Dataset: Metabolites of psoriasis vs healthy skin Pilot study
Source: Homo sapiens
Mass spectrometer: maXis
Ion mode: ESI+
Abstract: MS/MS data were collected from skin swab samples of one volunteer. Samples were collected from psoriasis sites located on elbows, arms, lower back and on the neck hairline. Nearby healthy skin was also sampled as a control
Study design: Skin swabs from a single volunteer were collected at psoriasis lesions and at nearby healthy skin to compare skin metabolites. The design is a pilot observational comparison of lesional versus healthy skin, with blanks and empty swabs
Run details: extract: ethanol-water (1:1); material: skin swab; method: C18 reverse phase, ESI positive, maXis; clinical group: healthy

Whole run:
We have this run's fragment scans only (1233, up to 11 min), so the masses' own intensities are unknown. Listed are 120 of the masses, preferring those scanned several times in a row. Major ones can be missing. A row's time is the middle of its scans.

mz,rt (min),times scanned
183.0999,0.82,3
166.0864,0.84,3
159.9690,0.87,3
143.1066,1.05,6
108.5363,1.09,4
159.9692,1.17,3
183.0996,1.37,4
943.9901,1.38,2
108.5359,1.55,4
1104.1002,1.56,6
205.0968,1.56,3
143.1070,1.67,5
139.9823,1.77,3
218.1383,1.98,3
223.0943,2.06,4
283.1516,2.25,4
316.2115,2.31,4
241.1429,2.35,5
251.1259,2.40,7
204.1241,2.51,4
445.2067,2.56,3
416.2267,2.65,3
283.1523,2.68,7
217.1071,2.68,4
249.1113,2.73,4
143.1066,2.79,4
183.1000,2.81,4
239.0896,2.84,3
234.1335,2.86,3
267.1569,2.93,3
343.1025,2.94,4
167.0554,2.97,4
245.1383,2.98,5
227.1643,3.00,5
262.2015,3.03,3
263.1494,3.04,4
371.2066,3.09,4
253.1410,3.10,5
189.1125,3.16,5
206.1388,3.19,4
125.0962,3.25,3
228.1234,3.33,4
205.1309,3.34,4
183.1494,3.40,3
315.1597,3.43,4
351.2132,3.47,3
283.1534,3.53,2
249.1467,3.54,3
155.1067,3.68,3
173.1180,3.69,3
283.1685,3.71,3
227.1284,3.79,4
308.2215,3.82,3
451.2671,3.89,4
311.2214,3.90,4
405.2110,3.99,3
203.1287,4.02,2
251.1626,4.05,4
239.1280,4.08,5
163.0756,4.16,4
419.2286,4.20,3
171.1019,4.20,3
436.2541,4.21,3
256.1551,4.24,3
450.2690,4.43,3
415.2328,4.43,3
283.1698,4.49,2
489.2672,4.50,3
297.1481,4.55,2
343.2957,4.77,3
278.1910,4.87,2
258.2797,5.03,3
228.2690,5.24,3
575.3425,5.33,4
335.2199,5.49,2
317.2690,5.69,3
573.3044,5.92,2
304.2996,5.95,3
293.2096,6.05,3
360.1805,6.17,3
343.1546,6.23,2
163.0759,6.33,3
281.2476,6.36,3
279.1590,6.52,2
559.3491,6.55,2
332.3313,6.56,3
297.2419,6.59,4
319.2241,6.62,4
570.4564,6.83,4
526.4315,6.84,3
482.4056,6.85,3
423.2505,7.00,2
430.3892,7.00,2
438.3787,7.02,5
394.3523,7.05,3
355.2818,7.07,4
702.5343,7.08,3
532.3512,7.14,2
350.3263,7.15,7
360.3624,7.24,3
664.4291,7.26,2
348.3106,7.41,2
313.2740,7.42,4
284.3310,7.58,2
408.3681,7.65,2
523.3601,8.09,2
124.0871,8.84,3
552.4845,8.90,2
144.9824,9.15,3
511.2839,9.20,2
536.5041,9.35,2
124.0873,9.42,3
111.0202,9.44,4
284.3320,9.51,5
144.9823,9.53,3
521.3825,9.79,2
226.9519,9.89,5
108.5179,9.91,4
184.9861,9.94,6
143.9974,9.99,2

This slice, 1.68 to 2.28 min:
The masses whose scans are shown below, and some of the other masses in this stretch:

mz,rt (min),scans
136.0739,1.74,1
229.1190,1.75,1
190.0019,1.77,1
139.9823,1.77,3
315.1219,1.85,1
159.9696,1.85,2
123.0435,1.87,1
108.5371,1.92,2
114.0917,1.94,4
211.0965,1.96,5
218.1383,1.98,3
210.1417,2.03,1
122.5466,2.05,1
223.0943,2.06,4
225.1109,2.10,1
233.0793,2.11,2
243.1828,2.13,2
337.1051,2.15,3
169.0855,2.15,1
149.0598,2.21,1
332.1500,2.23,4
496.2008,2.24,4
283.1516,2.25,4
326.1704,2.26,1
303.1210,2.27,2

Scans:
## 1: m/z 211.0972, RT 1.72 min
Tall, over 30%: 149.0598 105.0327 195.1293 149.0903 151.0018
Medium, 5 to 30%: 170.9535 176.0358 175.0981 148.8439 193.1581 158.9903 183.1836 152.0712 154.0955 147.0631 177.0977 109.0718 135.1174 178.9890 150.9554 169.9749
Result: Best ion formula, uncertain: C11H15O4+. A better scan would help confirm this. Much of the strong signal is not assigned to this ion.

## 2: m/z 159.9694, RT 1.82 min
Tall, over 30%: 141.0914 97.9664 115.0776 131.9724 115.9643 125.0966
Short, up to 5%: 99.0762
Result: No confident match or formula.

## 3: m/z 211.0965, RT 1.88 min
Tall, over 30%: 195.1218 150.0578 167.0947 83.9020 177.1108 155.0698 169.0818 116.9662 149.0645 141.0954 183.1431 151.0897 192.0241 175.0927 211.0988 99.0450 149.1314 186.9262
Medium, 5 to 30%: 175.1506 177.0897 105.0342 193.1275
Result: Best ion formula, uncertain: C11H15O4+. A better scan would help confirm this. Much of the strong signal is not assigned to this ion.

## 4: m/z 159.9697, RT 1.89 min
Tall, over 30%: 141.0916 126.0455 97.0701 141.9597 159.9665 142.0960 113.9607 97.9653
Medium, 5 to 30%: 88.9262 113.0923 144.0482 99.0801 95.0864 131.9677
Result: Best ion formula, uncertain: C4H2NO4S+. This spectrum alone may not be enough to confirm it. Much of the strong signal is not assigned to this ion.

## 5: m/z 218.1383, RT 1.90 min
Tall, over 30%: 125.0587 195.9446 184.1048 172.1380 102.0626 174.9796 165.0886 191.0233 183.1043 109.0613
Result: Best ion formula, uncertain: C10H20NO4+. A better scan would help confirm this. Much of the strong signal is not assigned to this ion.

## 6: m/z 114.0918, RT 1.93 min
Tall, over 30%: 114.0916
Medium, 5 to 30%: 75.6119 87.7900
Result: Composition C6H12NO+; not identified further. A better scan would help confirm this.

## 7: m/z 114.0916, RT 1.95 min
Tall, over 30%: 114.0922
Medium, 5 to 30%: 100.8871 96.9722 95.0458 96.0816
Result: Ion C6H12NO+, likely [M+H]+ of C6H11NO; structure open.

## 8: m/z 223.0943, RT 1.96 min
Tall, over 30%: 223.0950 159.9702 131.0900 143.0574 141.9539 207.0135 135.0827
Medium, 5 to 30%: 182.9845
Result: Best ion formula, uncertain: C10H16NaO4+. Another ion of the same compound would help confirm this. Much of the strong signal is not assigned to this ion.

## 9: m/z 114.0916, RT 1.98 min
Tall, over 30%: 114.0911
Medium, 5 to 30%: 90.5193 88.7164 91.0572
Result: Composition C6H12NO+; not identified further. A better scan would help confirm this.

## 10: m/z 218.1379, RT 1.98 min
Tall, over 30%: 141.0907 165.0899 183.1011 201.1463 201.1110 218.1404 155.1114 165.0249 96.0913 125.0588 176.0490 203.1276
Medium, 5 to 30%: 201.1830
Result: Neutral losses: NH3 to 201.1110, H2O + NH3 to 183.1011.

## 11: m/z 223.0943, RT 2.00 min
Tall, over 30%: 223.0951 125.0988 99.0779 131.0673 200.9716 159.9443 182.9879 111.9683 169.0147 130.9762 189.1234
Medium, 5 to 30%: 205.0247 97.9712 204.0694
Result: Best ion formula, uncertain: C10H16NaO4+. Another ion of the same compound would help confirm this. Much of the strong signal is not assigned to this ion.

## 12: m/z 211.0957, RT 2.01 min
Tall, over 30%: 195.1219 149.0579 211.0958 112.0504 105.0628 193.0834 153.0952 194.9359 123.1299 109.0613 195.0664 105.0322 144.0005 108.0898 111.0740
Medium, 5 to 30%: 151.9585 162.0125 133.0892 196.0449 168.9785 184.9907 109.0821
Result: Best ion formula, uncertain: C11H15O4+. A better scan would help confirm this. Much of the strong signal is not assigned to this ion.

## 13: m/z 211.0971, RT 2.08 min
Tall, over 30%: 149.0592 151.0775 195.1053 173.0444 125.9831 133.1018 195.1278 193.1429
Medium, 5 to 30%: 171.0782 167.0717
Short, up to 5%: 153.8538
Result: Best ion formula, uncertain: C11H15O4+. Much of the strong signal is not assigned to this ion.

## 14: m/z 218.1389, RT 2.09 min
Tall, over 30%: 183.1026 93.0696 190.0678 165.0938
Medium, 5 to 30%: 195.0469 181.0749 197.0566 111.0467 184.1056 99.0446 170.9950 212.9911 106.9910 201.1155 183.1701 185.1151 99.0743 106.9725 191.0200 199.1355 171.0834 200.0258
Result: Composition C10H20NO4+; not identified further. Much of the strong signal is not assigned to this ion.

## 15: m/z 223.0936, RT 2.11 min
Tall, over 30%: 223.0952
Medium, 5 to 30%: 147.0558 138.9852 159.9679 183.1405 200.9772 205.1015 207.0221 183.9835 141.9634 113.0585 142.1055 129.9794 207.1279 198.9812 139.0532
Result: Best ion formula, uncertain: C10H16NaO4+. Another ion of the same compound would help confirm this. Much of the strong signal is not assigned to this ion.

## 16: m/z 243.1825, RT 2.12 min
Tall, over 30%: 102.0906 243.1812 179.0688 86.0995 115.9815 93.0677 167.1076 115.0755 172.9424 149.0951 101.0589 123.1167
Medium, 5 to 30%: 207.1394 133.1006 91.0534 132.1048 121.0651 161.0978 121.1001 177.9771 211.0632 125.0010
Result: Low-mass fragments fit 133.1006 C10H13+, 123.1167 C9H15+.

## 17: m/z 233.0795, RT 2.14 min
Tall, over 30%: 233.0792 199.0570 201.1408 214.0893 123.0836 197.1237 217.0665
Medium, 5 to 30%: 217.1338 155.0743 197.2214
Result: Best ion formula, uncertain: C11H14NaO4+. A better scan would help confirm this. Much of the strong signal is not assigned to this ion.

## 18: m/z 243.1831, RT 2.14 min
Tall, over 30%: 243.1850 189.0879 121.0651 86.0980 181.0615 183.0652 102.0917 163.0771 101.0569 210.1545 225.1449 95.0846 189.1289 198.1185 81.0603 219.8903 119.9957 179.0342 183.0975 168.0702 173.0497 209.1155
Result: Low-mass fragments fit 102.0917 C5H12NO+.

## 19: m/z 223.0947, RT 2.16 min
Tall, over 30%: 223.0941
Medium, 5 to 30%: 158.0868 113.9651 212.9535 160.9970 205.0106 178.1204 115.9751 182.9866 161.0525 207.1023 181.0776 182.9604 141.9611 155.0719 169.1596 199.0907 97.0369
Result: Best ion formula, uncertain: C10H16NaO4+. Another ion of the same compound would help confirm this. Much of the strong signal is not assigned to this ion.

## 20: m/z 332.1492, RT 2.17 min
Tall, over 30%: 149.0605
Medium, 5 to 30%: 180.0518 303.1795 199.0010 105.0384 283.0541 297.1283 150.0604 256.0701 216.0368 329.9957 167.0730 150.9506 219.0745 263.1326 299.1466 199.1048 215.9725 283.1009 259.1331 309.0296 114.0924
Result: Best ion formula, uncertain: C18H22NO5+. A better scan would help confirm this. Much of the strong signal is not assigned to this ion.

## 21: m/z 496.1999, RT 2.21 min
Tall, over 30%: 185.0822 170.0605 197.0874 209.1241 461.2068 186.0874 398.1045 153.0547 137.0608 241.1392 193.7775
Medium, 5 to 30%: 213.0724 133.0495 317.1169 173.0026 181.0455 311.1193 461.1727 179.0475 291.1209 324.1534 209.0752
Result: Low-mass fragments fit 153.0547 C8H9O3+, 133.0495 C5H9O4+.

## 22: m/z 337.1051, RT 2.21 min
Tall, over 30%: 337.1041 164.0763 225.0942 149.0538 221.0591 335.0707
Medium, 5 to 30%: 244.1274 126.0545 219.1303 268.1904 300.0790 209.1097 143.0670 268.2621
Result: Best ion formula, uncertain: C18H18NaO5+. Another ion of the same compound would help confirm this. Much of the strong signal is not assigned to this ion.

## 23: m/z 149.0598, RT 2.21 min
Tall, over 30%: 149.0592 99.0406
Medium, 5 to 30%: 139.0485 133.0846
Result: Best ion formula, uncertain: C9H9O2+.

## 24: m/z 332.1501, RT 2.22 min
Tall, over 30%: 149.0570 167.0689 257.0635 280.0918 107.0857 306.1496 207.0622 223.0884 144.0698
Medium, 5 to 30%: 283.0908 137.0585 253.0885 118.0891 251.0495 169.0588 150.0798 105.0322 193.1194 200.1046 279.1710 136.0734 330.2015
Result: Best ion formula, uncertain: C18H22NO5+. A better scan would help confirm this. Much of the strong signal is not assigned to this ion.

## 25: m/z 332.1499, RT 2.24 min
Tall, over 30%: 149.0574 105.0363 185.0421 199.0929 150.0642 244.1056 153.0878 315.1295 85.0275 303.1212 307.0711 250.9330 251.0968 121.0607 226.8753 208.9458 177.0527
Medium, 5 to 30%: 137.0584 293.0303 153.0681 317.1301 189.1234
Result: Best ion formula, uncertain: C18H22NO5+. Much of the strong signal is not assigned to this ion.

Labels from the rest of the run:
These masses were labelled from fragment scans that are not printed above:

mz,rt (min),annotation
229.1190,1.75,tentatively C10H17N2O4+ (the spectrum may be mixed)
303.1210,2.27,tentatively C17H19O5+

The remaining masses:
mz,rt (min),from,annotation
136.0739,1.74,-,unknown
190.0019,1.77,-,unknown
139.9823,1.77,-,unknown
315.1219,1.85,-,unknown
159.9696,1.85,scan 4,tentatively C4H2NO4S+ (the spectrum may be mixed)
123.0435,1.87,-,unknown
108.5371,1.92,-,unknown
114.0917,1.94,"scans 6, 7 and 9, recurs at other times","probably C6H11NO [M+H]+ (perhaps background, or a peak's tail)"
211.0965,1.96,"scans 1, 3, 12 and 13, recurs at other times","tentatively C11H15O4+ (the spectrum may be mixed) (perhaps background, or a peak's tail)"
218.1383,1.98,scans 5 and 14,tentatively C10H20NO4+ (the spectrum may be mixed)
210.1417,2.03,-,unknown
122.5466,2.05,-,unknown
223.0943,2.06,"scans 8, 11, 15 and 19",tentatively C10H16NaO4+ (the spectrum may be mixed)
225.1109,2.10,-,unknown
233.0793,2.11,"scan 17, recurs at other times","tentatively C11H14NaO4+ (the spectrum may be mixed) (perhaps background, or a peak's tail)"
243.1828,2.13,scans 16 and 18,unknown
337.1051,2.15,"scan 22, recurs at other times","tentatively C18H18NaO5+ (the spectrum may be mixed) (perhaps background, or a peak's tail)"
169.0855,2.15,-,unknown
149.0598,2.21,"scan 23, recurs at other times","tentatively C9H9O2+ (perhaps background, or a peak's tail)"
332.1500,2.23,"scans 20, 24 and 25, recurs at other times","tentatively C18H22NO5+ (the spectrum may be mixed) (perhaps background, or a peak's tail)"
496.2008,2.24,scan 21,unknown
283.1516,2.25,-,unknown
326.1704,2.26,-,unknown